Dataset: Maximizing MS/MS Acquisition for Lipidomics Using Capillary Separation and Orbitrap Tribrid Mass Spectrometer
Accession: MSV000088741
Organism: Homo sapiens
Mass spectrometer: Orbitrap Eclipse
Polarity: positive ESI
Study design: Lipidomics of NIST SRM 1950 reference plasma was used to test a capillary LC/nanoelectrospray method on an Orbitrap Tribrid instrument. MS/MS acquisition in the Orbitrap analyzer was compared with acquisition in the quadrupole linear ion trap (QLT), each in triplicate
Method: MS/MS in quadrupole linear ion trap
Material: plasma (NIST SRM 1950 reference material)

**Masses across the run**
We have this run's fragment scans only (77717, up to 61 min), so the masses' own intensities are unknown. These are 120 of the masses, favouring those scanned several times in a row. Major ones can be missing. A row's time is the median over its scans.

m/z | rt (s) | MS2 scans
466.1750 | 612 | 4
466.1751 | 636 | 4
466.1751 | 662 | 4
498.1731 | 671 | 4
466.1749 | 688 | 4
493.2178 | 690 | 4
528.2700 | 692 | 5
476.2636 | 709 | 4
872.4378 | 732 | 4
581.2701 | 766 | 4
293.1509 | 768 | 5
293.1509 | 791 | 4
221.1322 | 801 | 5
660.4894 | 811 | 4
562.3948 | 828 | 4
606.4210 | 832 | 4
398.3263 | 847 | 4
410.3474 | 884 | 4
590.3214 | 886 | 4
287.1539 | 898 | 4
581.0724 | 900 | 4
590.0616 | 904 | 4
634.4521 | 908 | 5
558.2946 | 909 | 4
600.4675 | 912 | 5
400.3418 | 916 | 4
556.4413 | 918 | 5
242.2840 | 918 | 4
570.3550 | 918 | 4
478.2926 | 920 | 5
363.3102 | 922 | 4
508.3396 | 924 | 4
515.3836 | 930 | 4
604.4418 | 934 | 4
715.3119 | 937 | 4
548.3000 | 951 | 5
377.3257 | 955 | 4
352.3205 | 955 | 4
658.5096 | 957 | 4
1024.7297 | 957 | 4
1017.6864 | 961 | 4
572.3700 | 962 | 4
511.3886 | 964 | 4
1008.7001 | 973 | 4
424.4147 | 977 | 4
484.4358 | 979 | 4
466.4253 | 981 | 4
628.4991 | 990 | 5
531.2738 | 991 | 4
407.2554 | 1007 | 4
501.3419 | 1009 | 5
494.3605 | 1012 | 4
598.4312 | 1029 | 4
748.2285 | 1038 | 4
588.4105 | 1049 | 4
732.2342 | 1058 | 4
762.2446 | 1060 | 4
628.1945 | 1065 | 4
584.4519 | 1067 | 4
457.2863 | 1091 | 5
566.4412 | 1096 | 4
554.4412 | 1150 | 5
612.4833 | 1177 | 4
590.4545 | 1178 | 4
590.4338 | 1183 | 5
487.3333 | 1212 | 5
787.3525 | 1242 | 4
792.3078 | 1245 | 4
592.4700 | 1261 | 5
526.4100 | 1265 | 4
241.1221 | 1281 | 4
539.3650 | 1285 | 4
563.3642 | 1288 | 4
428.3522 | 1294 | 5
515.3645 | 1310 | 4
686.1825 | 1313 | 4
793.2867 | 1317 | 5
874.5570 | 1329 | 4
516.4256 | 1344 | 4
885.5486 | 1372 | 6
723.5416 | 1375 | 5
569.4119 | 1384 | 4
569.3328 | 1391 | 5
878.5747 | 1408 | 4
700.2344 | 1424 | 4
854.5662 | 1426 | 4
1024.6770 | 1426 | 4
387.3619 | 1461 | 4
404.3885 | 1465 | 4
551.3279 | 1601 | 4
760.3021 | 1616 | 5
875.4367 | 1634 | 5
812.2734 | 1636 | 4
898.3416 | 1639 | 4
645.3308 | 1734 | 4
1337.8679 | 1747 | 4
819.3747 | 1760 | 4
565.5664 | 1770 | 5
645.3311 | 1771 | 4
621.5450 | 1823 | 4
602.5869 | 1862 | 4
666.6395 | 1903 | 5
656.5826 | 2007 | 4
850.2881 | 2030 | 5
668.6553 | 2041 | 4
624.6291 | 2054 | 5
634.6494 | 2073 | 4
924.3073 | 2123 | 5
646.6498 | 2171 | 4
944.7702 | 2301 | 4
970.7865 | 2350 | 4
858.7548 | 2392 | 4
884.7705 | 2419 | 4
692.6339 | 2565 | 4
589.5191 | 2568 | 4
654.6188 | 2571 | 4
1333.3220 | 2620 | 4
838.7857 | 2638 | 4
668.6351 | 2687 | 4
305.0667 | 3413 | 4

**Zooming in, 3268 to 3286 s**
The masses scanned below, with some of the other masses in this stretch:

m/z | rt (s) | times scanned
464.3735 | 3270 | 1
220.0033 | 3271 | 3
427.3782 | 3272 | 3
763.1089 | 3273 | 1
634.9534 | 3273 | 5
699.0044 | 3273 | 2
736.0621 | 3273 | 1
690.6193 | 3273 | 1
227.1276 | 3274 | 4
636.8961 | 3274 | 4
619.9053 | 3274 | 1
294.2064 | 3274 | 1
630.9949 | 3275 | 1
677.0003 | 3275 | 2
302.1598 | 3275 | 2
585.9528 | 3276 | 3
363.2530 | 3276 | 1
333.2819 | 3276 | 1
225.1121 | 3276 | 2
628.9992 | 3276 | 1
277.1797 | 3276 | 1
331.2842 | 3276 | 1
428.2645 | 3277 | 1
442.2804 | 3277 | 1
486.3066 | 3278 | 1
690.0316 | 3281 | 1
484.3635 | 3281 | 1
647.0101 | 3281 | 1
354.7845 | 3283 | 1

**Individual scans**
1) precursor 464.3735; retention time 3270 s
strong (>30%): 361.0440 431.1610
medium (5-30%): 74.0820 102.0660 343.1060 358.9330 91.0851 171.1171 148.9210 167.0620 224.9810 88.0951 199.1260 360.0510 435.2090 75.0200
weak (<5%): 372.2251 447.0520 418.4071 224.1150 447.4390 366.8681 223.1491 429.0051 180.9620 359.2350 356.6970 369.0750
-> Ion formula probably C28H50NO4+. Some main peaks are unassigned, so the spectrum may be mixed.

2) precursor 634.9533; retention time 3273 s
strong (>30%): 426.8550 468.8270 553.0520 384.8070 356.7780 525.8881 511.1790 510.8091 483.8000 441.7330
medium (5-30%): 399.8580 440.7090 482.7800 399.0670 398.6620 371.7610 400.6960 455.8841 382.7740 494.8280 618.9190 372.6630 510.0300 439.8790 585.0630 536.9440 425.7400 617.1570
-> Reads as inorganic or metal-containing ion. Confidence 0.65.

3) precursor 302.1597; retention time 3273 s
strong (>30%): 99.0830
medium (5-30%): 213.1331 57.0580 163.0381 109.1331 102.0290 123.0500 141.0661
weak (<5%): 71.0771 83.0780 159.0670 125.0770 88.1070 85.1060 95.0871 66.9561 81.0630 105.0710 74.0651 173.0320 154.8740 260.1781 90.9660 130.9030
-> Ion formula probably C14H24NO6+. A better scan would help confirm this. Some main peaks are unassigned, so the spectrum may be mixed.

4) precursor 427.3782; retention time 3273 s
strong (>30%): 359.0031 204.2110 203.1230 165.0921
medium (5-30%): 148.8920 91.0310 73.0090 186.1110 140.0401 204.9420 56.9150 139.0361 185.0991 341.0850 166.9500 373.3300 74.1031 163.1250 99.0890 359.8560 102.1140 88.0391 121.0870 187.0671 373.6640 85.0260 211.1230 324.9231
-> Ion formula probably C26H51O4+. Some main peaks are unassigned, so the spectrum may be mixed.

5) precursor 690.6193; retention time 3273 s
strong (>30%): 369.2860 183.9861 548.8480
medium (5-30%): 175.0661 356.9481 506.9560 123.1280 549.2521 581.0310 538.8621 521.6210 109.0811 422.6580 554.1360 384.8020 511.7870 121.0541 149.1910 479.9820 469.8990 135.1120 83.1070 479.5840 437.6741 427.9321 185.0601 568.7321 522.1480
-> Ion formula probably C47H80NO2+. A better scan would help confirm this. Some main peaks are unassigned, so the spectrum may be mixed.

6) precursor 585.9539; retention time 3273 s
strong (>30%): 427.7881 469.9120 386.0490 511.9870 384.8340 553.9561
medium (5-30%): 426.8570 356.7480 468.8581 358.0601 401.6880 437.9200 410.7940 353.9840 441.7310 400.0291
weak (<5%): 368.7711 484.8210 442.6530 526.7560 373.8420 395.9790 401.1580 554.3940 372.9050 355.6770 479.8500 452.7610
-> Reads as inorganic or metal-containing ion. Confidence 0.65.

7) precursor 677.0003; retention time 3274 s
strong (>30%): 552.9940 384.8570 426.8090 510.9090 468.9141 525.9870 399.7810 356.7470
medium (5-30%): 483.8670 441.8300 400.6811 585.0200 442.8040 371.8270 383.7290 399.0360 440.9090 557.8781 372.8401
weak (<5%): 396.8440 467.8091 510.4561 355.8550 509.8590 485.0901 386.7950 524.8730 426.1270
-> Reads as inorganic or metal-containing ion. Confidence 0.65.

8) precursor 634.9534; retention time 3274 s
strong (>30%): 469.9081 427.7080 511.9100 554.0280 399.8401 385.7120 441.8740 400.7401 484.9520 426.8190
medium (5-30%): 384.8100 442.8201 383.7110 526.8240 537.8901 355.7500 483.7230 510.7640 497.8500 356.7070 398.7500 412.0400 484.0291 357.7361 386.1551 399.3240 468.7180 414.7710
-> Reads as inorganic or metal-containing ion. Confidence 0.65.

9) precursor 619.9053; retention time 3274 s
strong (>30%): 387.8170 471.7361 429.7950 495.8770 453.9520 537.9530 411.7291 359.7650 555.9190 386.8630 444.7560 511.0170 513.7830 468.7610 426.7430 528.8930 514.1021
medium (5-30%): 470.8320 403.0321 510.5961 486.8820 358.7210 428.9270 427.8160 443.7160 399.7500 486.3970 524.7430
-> Reads as inorganic or metal-containing ion. Confidence 0.65.

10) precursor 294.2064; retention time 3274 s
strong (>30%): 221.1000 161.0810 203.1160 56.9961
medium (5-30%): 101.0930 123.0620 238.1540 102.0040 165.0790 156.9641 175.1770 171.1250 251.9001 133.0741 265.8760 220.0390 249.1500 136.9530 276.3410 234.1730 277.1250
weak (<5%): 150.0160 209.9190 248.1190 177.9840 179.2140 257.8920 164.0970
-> Ion formula probably C17H28NO3+. Some main peaks are unassigned, so the spectrum may be mixed.

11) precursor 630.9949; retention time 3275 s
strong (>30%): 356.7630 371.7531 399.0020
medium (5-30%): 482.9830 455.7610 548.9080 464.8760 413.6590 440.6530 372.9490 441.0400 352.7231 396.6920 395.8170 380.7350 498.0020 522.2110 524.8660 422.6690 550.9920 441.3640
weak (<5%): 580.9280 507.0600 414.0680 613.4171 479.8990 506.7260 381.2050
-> Reads as inorganic or metal-containing ion. Confidence 0.65.

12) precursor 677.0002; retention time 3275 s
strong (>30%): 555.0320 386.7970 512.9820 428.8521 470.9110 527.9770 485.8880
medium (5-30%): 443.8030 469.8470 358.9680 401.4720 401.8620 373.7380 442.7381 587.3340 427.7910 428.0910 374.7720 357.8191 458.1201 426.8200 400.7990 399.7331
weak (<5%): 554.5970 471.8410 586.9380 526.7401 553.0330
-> Reads as inorganic or metal-containing ion. Confidence 0.65.

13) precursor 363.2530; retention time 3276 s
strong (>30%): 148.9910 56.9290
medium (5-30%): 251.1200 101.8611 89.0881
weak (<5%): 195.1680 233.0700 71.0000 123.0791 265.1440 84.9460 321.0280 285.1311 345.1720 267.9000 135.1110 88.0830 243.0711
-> Ion formula probably C22H35O4+. Some main peaks are unassigned, so the spectrum may be mixed.

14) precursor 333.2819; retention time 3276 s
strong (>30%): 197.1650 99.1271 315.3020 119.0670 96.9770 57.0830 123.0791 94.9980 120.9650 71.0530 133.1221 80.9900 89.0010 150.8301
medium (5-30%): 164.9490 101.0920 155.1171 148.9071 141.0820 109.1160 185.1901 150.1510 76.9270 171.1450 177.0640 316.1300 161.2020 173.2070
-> No annotation.

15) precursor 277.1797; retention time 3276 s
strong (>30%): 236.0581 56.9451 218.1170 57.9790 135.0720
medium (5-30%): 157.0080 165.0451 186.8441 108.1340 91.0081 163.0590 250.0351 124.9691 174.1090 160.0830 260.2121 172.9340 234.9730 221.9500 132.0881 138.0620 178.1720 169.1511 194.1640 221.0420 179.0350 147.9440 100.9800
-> Ion formula probably C17H25O3+. This ion alone may not settle the call. Some main peaks are unassigned, so the spectrum may be mixed.

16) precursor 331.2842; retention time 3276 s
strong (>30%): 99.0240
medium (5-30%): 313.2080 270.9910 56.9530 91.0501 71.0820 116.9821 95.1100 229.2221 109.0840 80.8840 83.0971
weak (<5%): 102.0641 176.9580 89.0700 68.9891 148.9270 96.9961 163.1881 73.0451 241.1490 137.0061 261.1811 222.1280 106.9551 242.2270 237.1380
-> Ion formula probably C19H39O4+. A better scan would help confirm this.

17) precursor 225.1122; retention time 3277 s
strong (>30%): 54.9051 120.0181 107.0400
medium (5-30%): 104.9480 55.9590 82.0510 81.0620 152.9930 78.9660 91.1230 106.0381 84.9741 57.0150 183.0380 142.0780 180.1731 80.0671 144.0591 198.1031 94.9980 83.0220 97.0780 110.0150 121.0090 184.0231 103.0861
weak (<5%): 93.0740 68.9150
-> The ion is C12H17O4+. A better scan would help confirm this. Some main peaks are unassigned, so the spectrum may be mixed.

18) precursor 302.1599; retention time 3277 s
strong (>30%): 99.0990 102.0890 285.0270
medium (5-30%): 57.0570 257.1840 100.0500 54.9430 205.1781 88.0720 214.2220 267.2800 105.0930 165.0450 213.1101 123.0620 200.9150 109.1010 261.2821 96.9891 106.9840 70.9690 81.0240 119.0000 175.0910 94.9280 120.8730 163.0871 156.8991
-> The ion is C14H24NO6+. A better scan would help confirm this. Some main peaks are unassigned, so the spectrum may be mixed.

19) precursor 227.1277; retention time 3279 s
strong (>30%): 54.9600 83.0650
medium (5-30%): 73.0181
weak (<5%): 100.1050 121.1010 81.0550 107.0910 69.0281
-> The ion is C12H19O4+. A better scan would help confirm this. Some main peaks are unassigned, so the spectrum may be mixed.

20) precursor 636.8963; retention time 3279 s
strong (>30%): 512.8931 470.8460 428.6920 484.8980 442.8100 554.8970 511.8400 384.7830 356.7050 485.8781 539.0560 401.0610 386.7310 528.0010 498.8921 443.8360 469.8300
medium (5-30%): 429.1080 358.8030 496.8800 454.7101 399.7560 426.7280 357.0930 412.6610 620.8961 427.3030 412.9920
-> Reads as inorganic or metal-containing ion. Confidence 0.65.

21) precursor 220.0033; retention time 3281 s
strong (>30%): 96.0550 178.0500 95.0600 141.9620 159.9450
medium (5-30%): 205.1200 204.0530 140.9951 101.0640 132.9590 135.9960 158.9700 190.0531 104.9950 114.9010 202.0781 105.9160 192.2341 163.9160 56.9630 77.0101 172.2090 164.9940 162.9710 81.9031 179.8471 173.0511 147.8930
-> Unknown.

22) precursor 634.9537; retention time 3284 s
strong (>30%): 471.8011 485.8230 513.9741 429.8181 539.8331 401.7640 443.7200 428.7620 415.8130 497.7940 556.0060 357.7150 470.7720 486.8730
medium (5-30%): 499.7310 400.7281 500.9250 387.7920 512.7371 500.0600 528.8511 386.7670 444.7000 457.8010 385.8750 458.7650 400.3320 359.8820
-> Reads as inorganic or metal-containing ion. Confidence 0.65.

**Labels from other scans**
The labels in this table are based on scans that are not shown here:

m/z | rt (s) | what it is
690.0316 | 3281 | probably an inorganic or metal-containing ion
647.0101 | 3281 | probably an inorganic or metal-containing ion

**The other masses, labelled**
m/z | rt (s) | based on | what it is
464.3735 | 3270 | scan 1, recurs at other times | tentatively C28H50NO4+ (the spectrum may be mixed) (perhaps background, or a peak's tail)
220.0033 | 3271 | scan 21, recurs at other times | no label (perhaps background, or a peak's tail)
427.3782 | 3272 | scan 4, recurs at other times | tentatively C26H51O4+ (the spectrum may be mixed) (perhaps background, or a peak's tail)
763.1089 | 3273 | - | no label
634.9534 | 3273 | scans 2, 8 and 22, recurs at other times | probably an inorganic or metal-containing ion (perhaps background, or a peak's tail)
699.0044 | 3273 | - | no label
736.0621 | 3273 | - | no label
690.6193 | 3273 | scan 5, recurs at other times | tentatively C47H80NO2+ (the spectrum may be mixed) (perhaps background, or a peak's tail)
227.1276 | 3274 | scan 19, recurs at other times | probably C12H19O4+ (the spectrum may be mixed) (perhaps background, or a peak's tail)
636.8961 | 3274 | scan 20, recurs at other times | probably an inorganic or metal-containing ion (perhaps background, or a peak's tail)
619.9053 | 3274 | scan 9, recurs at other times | probably an inorganic or metal-containing ion (perhaps background, or a peak's tail)
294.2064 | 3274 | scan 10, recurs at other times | tentatively C17H28NO3+ (the spectrum may be mixed) (perhaps background, or a peak's tail)
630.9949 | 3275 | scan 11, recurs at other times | probably an inorganic or metal-containing ion (perhaps background, or a peak's tail)
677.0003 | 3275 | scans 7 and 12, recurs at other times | probably an inorganic or metal-containing ion (perhaps background, or a peak's tail)
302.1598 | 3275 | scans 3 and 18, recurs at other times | tentatively C14H24NO6+ (the spectrum may be mixed) (perhaps background, or a peak's tail)
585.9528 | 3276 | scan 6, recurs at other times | probably an inorganic or metal-containing ion (perhaps background, or a peak's tail)
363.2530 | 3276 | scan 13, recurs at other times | tentatively C22H35O4+ (the spectrum may be mixed) (perhaps background, or a peak's tail)
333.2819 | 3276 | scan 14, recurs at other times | no label (perhaps background, or a peak's tail)
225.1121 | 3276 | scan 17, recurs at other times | probably C12H17O4+ (the spectrum may be mixed) (perhaps background, or a peak's tail)
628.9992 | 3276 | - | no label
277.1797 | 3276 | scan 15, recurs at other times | tentatively C17H25O3+ (the spectrum may be mixed) (perhaps background, or a peak's tail)
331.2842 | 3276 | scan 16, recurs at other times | tentatively C19H39O4+ (perhaps background, or a peak's tail)
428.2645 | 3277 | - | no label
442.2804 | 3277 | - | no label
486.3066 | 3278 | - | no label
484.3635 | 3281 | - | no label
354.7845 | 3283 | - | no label